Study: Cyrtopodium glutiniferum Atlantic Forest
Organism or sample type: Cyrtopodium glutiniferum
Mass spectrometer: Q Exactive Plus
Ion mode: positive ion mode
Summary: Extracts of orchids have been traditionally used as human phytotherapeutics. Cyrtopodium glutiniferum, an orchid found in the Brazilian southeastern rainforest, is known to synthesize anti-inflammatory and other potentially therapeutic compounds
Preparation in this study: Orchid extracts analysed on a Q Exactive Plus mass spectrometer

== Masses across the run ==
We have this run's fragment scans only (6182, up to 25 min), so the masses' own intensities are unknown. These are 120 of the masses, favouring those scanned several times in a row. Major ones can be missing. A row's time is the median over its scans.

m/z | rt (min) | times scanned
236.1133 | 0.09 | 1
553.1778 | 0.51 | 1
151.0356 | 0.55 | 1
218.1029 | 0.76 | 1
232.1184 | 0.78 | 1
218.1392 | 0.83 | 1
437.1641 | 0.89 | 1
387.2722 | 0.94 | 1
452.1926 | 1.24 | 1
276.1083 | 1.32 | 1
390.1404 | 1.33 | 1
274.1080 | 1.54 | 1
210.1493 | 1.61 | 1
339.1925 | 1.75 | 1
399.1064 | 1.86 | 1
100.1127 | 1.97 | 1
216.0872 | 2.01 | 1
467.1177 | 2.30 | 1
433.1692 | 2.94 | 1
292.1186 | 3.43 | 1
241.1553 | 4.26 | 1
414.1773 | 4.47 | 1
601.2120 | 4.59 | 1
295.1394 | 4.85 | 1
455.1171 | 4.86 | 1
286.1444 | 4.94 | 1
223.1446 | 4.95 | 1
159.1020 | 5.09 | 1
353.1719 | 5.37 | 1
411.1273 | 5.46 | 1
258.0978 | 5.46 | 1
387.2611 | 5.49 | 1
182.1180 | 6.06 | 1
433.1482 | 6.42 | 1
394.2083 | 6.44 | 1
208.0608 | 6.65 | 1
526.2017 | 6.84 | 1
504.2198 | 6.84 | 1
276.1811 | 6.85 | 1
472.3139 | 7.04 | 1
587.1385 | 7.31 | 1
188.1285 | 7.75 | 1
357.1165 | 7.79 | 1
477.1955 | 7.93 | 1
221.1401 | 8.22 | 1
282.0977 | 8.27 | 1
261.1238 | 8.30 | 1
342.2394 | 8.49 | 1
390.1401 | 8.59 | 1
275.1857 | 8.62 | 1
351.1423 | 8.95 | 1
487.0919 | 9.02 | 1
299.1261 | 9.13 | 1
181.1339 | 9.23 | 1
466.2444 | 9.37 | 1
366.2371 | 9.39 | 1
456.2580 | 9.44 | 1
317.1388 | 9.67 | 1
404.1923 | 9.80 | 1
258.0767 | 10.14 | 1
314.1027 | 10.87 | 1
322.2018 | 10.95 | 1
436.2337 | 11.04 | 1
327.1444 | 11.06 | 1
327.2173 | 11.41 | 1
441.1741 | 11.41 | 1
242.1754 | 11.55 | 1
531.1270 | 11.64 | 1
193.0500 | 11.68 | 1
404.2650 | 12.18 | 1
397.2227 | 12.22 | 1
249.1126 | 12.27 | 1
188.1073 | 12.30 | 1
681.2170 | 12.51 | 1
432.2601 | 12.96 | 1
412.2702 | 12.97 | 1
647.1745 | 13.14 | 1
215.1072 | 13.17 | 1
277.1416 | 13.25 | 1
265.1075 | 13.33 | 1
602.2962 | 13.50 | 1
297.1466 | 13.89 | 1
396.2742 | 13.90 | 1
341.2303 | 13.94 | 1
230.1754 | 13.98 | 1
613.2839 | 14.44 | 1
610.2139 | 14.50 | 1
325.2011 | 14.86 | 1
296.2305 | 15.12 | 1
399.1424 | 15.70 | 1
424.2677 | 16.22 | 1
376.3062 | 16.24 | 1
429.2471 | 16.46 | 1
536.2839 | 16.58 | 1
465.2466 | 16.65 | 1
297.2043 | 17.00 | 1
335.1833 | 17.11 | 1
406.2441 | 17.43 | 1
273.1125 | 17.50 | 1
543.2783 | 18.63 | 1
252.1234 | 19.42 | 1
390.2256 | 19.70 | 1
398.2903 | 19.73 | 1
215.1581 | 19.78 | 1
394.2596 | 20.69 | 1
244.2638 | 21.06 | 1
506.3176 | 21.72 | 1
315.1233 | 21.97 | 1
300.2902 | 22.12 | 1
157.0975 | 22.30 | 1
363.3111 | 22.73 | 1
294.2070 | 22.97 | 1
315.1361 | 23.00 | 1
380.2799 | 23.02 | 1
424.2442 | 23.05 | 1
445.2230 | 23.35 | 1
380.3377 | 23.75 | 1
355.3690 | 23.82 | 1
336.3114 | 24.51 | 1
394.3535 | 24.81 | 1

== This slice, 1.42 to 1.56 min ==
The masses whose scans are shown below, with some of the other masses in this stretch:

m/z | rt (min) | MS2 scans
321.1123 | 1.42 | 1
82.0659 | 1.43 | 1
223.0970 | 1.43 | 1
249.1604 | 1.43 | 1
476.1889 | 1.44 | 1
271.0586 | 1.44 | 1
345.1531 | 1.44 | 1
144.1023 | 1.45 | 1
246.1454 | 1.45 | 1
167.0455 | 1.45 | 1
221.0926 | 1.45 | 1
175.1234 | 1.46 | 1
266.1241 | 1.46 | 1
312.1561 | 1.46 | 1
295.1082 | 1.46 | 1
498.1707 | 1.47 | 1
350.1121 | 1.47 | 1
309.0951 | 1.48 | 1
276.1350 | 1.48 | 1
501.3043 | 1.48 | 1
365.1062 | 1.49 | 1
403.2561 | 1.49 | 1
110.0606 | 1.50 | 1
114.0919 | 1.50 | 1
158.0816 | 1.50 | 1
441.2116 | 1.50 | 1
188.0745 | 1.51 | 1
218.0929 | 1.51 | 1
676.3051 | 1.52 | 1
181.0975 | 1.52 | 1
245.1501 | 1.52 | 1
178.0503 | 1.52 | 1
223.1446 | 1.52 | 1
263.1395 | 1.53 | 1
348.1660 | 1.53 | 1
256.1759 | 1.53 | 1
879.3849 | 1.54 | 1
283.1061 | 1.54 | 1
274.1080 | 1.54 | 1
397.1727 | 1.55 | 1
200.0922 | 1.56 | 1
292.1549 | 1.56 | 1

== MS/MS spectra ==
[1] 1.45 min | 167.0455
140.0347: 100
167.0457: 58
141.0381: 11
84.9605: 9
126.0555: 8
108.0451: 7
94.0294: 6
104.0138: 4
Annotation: Ion C7H7N2O3+, likely [M+H]+ of C7H6N2O3; structure open. Confidence 0.95. Likely class: Pyridines and derivatives.
Possible structures for C7H6N2O3 [M+H]+ (probability):
6-carbamoylpyridine-2-carboxylic acid, NC(=O)c1cccc(C(=O)O)n1 0.12
2-carbamoylpyridine-4-carboxylic acid, NC(=O)c1cc(C(=O)O)ccn1 0.08
not listed 0.80
Peak assignments:
167.0457 C7H7N2O3+ precursor
140.0347 C6H6NO3+ loss of HCN
108.0451 C6H6NO+ loss of CHNO2
94.0294 C5H4NO+ loss of C2H3NO2

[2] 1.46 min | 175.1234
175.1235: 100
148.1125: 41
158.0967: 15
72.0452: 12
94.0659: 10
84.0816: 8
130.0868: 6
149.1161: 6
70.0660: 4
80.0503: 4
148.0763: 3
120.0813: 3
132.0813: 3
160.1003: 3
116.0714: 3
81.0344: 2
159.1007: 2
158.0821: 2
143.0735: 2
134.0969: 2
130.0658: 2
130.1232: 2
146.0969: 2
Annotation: Ion C11H15N2+, likely [M+H]+ of C11H14N2; structure open. Confidence 0.84.
Peak assignments:
175.1235 C11H15N2+ precursor
158.0967 C11H12N+ loss of NH3
148.1125 C10H14N+ loss of HCN
146.0969 C10H12N+ loss of CH3N
134.0969 C9H12N+ loss of C2H3N
132.0813 C9H10N+ loss of C2H5N
130.0658 C9H8N+ loss of C2H7N
120.0813 C8H10N+ loss of C3H5N
94.0659 C6H8N+ loss of C5H7N
84.0816 C5H10N+ loss of C6H5N
80.0503 C5H6N+ loss of C6H9N
70.0660 C4H8N+

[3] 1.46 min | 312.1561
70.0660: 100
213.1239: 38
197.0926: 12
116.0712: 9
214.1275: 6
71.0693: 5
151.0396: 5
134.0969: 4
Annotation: Ion C14H22N3O5+, likely [M+H]+ of C14H21N3O5; structure open. Confidence 0.98. Likely class: Polypeptides.
Possible structures for C14H21N3O5 [M+H]+ (probability):
CC(=O)NCC(=O)N1CCCC1C(=O)N1CCCC1C(=O)O (in silico) 0.20
not listed 0.80
Peak assignments:
213.1239 C10H17N2O3+ loss of C4H5NO2
197.0926 C9H13N2O3+
151.0396 C8H7O3+
134.0969 C9H12N+
116.0712 C5H10NO2+
70.0660 C4H8N+

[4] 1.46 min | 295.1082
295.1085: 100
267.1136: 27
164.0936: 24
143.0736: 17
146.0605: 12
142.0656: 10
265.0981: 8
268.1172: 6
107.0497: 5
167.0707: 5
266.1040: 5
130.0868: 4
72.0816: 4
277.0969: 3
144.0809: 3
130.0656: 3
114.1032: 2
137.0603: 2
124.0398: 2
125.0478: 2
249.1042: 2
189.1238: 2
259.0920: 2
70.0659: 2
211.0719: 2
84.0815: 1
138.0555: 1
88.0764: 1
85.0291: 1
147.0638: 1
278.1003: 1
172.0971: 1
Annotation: Ion C17H15N2O3+, likely [M+H]+ of C17H14N2O3; structure open. Confidence 0.89.
Peak assignments:
295.1085 C17H15N2O3+ precursor
267.1136 C16H15N2O2+ loss of CO
265.0981 C16H13N2O2+ loss of CH2O
249.1042 C16H13N2O+ loss of CH2O2
167.0707 C9H11O3+
146.0605 C9H8NO+
144.0809 C10H10N+
143.0736 C10H9N+•
142.0656 C10H8N+
138.0555 C7H8NO2+
137.0603 C8H9O2+
130.0656 C9H8N+
124.0398 C6H6NO2+
107.0497 C7H7O+
85.0291 C4H5O2+
70.0659 C4H8N+

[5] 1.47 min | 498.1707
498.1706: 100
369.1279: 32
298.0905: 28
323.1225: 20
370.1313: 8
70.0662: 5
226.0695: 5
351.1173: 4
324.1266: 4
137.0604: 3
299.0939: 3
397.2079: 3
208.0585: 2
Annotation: [M+Na]+ of C19H29N3O11: (anNAM)-Ae, CC(=O)NC1C2OCC(O2)C(O)C1OC(C)C(=O)NC(C)C(=O)NC(CCC(=O)O)C(=O)O, or an isomer much like it. Confidence 0.90.
Possible structures for C19H29N3O11 [M+Na]+ (probability):
(anNAM)-Ae, CC(=O)NC1C2OCC(O2)C(O)C1OC(C)C(=O)NC(C)C(=O)NC(CCC(=O)O)C(=O)O 0.43
not listed 0.57
Peak assignments:
498.1706 C19H29N3NaO11+ precursor
369.1279 C14H22N2NaO8+
351.1173 C14H20N2NaO7+
323.1225 C13H20N2NaO6+
226.0695 C8H13NNaO5+
137.0604 C8H9O2+
70.0662 C4H8N+

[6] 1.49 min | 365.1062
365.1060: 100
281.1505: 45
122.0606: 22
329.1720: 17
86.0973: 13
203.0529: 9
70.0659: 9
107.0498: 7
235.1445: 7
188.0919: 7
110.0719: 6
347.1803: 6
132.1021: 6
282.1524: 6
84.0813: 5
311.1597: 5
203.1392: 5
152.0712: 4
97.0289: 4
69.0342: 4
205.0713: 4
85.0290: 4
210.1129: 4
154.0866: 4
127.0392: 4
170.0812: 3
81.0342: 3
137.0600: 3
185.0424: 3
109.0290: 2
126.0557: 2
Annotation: Losses from the precursor: C6H10O5 to 203.0529. Low-mass fragments fit 154.0866 C8H12NO2+, 152.0712 C8H10NO2+, 132.1021 C6H14NO2+, 127.0392 C6H7O3+, 122.0606 C7H8NO+, 110.0719 C5H8N3+, 107.0498 C7H7O+, 97.0289 C5H5O2+, 86.0973 C5H12N+, 85.0290 C4H5O2+, 84.0813 C5H10N+, 81.0342 C5H5O+, 70.0659 C4H8N+, 69.0342 C4H5O+. Commonly read as 86.0973 (leucine or isoleucine immonium), 70.0659 (proline immonium), though other structures fit. No confident formula. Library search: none.

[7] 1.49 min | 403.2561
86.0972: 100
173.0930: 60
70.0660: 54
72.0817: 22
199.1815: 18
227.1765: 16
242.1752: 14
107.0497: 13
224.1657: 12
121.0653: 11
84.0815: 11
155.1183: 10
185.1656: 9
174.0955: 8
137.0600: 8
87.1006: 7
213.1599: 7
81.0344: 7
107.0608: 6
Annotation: Ion formula probably C18H35N4O6+. This spectrum alone may not be enough to confirm it. Confidence 0.55.
Peak assignments:
227.1765 C12H23N2O2+
224.1657 C13H22NO2+
199.1815 C11H23N2O+
185.1656 C10H21N2O+
173.0930 C7H13N2O3+
155.1183 C8H15N2O+
137.0600 C8H9O2+
121.0653 C8H9O+
107.0608 C6H7N2+
107.0497 C7H7O+
86.0972 C5H12N+
84.0815 C5H10N+
81.0344 C5H5O+
72.0817 C4H10N+
70.0660 C4H8N+

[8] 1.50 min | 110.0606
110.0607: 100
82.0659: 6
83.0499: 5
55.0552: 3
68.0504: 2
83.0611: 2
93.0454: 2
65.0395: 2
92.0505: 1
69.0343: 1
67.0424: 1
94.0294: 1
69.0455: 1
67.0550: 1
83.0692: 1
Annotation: The ion is C6H8NO+. Confidence 0.95.
Peak assignments:
110.0607 C6H8NO+ precursor
94.0294 C5H4NO+ loss of CH4
92.0505 C6H6N+ loss of H2O
83.0499 C5H7O+ loss of HCN
82.0659 C5H8N+ loss of CO
69.0343 C4H5O+ loss of C2H3N
68.0504 C4H6N+ loss of C2H2O
67.0550 C5H7+ loss of HNCO
65.0395 C5H5+ loss of CH3NO
55.0552 C4H7+ loss of C2HNO

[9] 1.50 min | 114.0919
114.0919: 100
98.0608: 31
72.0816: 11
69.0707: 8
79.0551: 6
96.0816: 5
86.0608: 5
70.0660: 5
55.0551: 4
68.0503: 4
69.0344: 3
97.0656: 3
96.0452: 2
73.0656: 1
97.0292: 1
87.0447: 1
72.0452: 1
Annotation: The ion is C6H12NO+. Confidence 1.00.
Possible structures (probability):
Caprolactam, OC1=NCCCCC1 as [M+H]+ 0.19
Aminocaproic acid, NCCCCCC(=O)O as [M+H-H2O]+ 0.13
Leucine, CC(C)CC(N)C(=O)O as [M+H-H2O]+ 0.07
not listed 0.61
Peak assignments:
114.0919 C6H12NO+ precursor
98.0608 C5H8NO+ loss of CH4
97.0656 C6H9O+ loss of NH3
96.0816 C6H10N+ loss of H2O
86.0608 C4H8NO+ loss of C2H4
79.0551 C6H7+ loss of H2O + NH3
73.0656 C4H9O+ loss of C2H3N
72.0816 C4H10N+ loss of C2H2O
72.0452 C3H6NO+ loss of C3H6
70.0660 C4H8N+ loss of C2H4O
69.0707 C5H9+ loss of CH3NO
69.0344 C4H5O+ loss of C2H7N
68.0503 C4H6N+ loss of C2H6O
55.0551 C4H7+ loss of C2H5NO

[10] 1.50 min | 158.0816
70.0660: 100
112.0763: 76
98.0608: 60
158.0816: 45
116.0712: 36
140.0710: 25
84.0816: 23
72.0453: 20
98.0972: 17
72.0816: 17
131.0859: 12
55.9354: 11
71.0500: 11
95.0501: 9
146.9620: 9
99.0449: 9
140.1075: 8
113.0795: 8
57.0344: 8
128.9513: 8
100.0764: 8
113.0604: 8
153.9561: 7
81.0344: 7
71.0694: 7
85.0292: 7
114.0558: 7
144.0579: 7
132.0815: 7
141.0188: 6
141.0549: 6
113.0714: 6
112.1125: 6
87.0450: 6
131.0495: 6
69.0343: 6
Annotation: The ion is C7H12NO3+. Confidence 1.00.
Possible structures for C7H11NO3 [M+H]+ (probability):
N-acetylproline, CC(=O)N1CCCC1C(=O)O 0.17
not listed 0.83
Peak assignments:
158.0816 C7H12NO3+ precursor
141.0549 C7H9O3+ loss of NH3
140.0710 C7H10NO2+ loss of H2O
116.0712 C5H10NO2+ loss of C2H2O
114.0558 C5H8NO2+ loss of C2H4O
113.0604 C6H9O2+ loss of CH3NO
112.0763 C6H10NO+ loss of CH2O2
100.0764 C5H10NO+ loss of C2H2O2
99.0449 C5H7O2+ loss of C2H5NO
98.0608 C5H8NO+ loss of C2H4O2
95.0501 C6H7O+ loss of CH5NO2
87.0450 C4H7O2+ loss of C3H5NO
85.0292 C4H5O2+ loss of C3H7NO
84.0816 C5H10N+ loss of C2H2O3
81.0344 C5H5O+ loss of C2H7NO2
72.0816 C4H10N+ loss of C3H2O3
72.0453 C3H6NO+ loss of C4H6O2
71.0500 C4H7O+ loss of C3H5NO2
70.0660 C4H8N+ loss of C3H4O3
69.0343 C4H5O+ loss of C3H7NO2
57.0344 C3H5O+

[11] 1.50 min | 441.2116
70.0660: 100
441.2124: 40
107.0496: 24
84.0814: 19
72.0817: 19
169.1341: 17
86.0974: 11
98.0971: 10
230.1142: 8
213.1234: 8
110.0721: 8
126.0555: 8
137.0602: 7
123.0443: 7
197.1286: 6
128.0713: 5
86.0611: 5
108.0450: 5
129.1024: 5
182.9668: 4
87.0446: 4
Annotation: Low-mass fragments fit 169.1341 C9H17N2O+, 128.0713 C6H10NO2+, 126.0555 C6H8NO2+, 123.0443 C7H7O2+, 110.0721 C5H8N3+, 107.0496 C7H7O+, 98.0971 C6H12N+, 86.0974 C5H12N+, 84.0814 C5H10N+, 72.0817 C4H10N+, 70.0660 C4H8N+. Commonly read as 84.0814 (lysine or pipecolate immonium), 70.0660 (proline immonium), though other structures fit. Candidate ion formulas, none certain: C16H34N4O8P+ 0.13. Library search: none.

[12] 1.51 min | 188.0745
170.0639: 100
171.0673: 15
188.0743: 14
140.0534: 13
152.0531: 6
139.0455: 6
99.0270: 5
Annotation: The ion is C8H14NO2S+. Confidence 1.00.
Peak assignments:
188.0743 C8H14NO2S+ precursor
170.0639 C8H12NOS+ loss of H2O
152.0531 C8H10NS+ loss of 2 H2O
140.0534 C7H10NS+ loss of CH4O2
99.0270 C5H7S+ loss of C3H7NO2

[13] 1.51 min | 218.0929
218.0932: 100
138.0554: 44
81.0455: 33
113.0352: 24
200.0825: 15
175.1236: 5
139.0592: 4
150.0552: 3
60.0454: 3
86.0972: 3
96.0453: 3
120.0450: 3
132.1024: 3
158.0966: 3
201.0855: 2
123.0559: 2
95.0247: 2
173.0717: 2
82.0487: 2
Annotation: Ion C11H12N3O2+, likely [M+H]+ of C11H11N3O2; structure open. Confidence 0.96.
Peak assignments:
218.0932 C11H12N3O2+ precursor
200.0825 C11H10N3O+ loss of H2O
173.0717 C10H9N2O+ loss of CH3NO
150.0552 C8H8NO2+ loss of C3H4N2
138.0554 C7H8NO2+ loss of C4H4N2
123.0559 C6H7N2O+ loss of C5H5NO
120.0450 C7H6NO+ loss of C4H6N2O
113.0352 C4H5N2O2+
96.0453 C5H6NO+
95.0247 C4H3N2O+
81.0455 C4H5N2+
60.0454 C2H6NO+

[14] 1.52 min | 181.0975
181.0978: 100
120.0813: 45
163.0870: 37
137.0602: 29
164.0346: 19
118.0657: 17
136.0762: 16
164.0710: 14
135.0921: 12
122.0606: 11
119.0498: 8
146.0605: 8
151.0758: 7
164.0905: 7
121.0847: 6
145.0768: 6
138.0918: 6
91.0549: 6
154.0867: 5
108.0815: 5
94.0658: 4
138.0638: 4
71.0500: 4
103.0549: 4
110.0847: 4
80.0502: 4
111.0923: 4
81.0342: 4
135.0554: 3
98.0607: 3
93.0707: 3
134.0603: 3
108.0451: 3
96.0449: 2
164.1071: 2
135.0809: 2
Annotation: The ion is C9H13N2O2+. Confidence 0.99.
Peak assignments:
181.0978 C9H13N2O2+ precursor
164.0710 C9H10NO2+ loss of NH3
163.0870 C9H11N2O+ loss of H2O
154.0867 C8H12NO2+ loss of HCN
146.0605 C9H8NO+ loss of H2O + NH3
145.0768 C9H9N2+ loss of 2 H2O
138.0918 C8H12NO+ loss of HNCO
137.0602 C8H9O2+ loss of CH4N2
136.0762 C8H10NO+ loss of CH3NO
135.0921 C8H11N2+ loss of CH2O2
135.0554 C7H7N2O+ loss of C2H6O
134.0603 C8H8NO+ loss of CH5NO
122.0606 C7H8NO+ loss of C2H5NO
120.0813 C8H10N+ loss of CH3NO2
119.0498 C8H7O+ loss of CH6N2O
118.0657 C8H8N+ loss of CH5NO2
111.0923 C6H11N2+ loss of C3H2O2
108.0815 C7H10N+ loss of C2H3NO2
108.0451 C6H6NO+ loss of C3H7NO
103.0549 C8H7+ loss of CH6N2O2
98.0607 C5H8NO+ loss of C4H5NO
96.0449 C5H6NO+ loss of C4H7NO
94.0658 C6H8N+ loss of C3H5NO2
93.0707 C7H9+ loss of C2H4N2O2
91.0549 C7H7+ loss of C2H6N2O2
81.0342 C5H5O+
80.0502 C5H6N+
71.0500 C4H7O+

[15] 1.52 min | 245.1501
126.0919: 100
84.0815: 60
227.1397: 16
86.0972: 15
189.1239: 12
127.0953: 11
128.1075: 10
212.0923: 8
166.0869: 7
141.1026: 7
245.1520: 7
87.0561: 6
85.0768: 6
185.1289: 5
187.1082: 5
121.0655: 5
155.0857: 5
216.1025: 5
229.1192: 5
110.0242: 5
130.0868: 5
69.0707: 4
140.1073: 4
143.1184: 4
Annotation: Ion C11H21N2O4+, likely [M+H]+ of C11H20N2O4; structure open. Confidence 0.97.
Possible structures for C11H20N2O4 [M+H]+ (probability):
CC(=O)NCCCCCNC(=O)CCC(=O)O (in silico) 0.16
not listed 0.84
Peak assignments:
245.1520 C11H21N2O4+ precursor
229.1192 C10H17N2O4+ loss of CH4
227.1397 C11H19N2O3+ loss of H2O
189.1239 C8H17N2O3+ loss of C3H4O
187.1082 C8H15N2O3+ loss of C3H6O
185.1289 C9H17N2O2+ loss of C2H4O2
166.0869 C9H12NO2+
143.1184 C7H15N2O+
141.1026 C7H13N2O+
140.1073 C8H14NO+
130.0868 C6H12NO2+
128.1075 C7H14NO+
126.0919 C7H12NO+
121.0655 C8H9O+
110.0242 C5H4NO2+
87.0561 C3H7N2O+
86.0972 C5H12N+
85.0768 C4H9N2+
84.0815 C5H10N+
69.0707 C5H9+

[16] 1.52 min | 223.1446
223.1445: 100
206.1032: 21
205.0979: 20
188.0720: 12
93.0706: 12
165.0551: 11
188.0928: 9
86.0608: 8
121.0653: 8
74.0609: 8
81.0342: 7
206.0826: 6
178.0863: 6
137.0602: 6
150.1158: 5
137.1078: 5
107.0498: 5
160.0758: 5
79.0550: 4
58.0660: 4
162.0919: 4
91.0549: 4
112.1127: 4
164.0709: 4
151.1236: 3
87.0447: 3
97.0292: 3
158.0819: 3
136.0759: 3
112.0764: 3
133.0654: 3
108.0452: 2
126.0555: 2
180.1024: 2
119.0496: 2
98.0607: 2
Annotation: Ion formula probably C12H19N2O2+. Confidence 0.65.
Peak assignments:
223.1445 C12H19N2O2+ precursor
180.1024 C10H14NO2+ loss of C2H5N
178.0863 C10H12NO2+ loss of C2H7N
164.0709 C9H10NO2+ loss of C3H9N
162.0919 C10H12NO+ loss of C2H7NO
160.0758 C10H10NO+
151.1236 C9H15N2+ loss of C3H4O2
150.1158 C9H14N2+•
137.1078 C8H13N2+ loss of C4H6O2
137.0602 C8H9O2+ loss of C4H10N2
136.0759 C8H10NO+ loss of C4H9NO
133.0654 C9H9O+ loss of C3H10N2O
126.0555 C6H8NO2+ loss of C6H11N
121.0653 C8H9O+
119.0496 C8H7O+
112.1127 C7H14N+
112.0764 C6H10NO+
108.0452 C6H6NO+
107.0498 C7H7O+
98.0607 C5H8NO+
97.0292 C5H5O2+
93.0706 C7H9+
91.0549 C7H7+
87.0447 C4H7O2+
86.0608 C4H8NO+
81.0342 C5H5O+
79.0550 C6H7+
74.0609 C3H8NO+
58.0660 C3H8N+

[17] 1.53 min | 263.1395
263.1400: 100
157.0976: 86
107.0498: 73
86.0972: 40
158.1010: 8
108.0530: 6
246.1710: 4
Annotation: The ion is C14H19N2O3+. Confidence 0.98.
Peak assignments:
263.1400 C14H19N2O3+ precursor
157.0976 C7H13N2O2+
107.0498 C7H7O+
86.0972 C5H12N+

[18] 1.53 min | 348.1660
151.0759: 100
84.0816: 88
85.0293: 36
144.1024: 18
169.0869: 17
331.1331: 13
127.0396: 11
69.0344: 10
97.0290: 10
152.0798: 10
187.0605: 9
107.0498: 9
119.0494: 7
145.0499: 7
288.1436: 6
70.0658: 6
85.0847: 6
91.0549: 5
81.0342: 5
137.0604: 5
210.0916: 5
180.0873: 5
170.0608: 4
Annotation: The ion is C15H26NO8+. Confidence 1.00.
Peak assignments:
187.0605 C8H11O5+
180.0873 C6H14NO5+
170.0608 C11H8NO+
169.0869 C9H13O3+
151.0759 C9H11O2+
145.0499 C6H9O4+
137.0604 C8H9O2+
127.0396 C6H7O3+
119.0494 C8H7O+
107.0498 C7H7O+
97.0290 C5H5O2+
91.0549 C7H7+
85.0293 C4H5O2+
81.0342 C5H5O+
69.0344 C4H5O+

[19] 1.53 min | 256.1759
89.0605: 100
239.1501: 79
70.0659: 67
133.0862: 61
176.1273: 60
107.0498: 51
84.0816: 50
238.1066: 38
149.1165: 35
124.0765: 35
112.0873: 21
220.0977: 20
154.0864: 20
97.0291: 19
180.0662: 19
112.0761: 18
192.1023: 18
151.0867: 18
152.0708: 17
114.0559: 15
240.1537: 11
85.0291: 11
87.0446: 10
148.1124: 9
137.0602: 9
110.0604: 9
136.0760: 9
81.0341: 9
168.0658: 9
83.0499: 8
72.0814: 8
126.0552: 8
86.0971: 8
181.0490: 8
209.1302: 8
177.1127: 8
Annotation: Ion formula probably C10H26NO6+. Confidence 0.63.
Peak assignments:
239.1501 C10H23O6+ loss of NH3
177.1127 C8H17O4+
154.0864 C8H12NO2+
137.0602 C8H9O2+
136.0760 C8H10NO+
133.0862 C6H13O3+
126.0552 C6H8NO2+
124.0765 C7H10NO+
114.0559 C5H8NO2+
112.0761 C6H10NO+
110.0604 C6H8NO+
107.0498 C7H7O+
97.0291 C5H5O2+
89.0605 C4H9O2+
87.0446 C4H7O2+
86.0971 C5H12N+
85.0291 C4H5O2+
84.0816 C5H10N+
83.0499 C5H7O+
81.0341 C5H5O+
72.0814 C4H10N+
70.0659 C4H8N+

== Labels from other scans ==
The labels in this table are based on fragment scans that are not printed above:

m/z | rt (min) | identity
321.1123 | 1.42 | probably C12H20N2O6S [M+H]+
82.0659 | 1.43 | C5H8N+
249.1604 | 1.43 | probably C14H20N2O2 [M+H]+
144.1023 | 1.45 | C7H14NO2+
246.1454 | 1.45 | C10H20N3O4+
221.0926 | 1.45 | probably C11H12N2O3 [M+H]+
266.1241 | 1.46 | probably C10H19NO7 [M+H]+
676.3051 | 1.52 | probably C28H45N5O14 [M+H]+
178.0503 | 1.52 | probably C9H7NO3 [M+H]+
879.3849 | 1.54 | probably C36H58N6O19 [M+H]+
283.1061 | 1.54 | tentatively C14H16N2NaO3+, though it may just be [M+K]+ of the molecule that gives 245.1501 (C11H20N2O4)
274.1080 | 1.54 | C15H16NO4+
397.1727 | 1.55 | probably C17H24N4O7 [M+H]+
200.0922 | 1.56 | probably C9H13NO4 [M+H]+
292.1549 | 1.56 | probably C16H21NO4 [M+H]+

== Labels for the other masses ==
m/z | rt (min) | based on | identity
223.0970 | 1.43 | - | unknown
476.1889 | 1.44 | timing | probably [M+H]+ of the molecule that gives 498.1707 ((anNAM)-Ae or an isomer)
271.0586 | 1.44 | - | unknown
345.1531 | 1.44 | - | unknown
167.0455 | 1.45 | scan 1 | probably C7H6N2O3 [M+H]+
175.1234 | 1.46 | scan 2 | probably C11H14N2 [M+H]+
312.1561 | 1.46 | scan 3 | probably C14H21N3O5 [M+H]+
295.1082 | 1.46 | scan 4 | probably C17H14N2O3 [M+H]+
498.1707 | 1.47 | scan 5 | (anNAM)-Ae or an isomer, C19H29N3O11 [M+Na]+
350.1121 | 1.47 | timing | probably [M+K]+ of the molecule that gives 312.1561 (C14H21N3O5)
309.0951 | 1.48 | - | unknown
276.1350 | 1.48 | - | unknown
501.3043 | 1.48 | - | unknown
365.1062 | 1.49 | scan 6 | unknown
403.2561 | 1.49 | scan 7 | tentatively C18H35N4O6+
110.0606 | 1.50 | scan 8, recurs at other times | C6H8NO+ (perhaps background, or a peak's tail)
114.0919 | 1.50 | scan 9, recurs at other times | C6H12NO+ (perhaps background, or a peak's tail)
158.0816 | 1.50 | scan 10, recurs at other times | C7H12NO3+ (perhaps background, or a peak's tail)
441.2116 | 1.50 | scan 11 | unknown
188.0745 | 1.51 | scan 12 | C8H14NO2S+
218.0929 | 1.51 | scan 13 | probably C11H11N3O2 [M+H]+
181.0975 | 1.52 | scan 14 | C9H13N2O2+
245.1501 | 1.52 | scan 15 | probably C11H20N2O4 [M+H]+
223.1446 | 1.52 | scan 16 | tentatively C12H19N2O2+
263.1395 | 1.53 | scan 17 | C14H19N2O3+
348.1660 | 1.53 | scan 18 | C15H26NO8+
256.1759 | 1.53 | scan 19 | tentatively C10H26NO6+

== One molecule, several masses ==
- At 1.46 min, 2 masses probably come from one molecule, C14H21N3O5: 312.1561 [M+H]+ and 350.1121 [M+K]+.
- At 1.47 min, 2 masses probably come from one molecule, (anNAM)-Ae or an isomer (C19H29N3O11): 498.1707 [M+Na]+ and 476.1889 [M+H]+.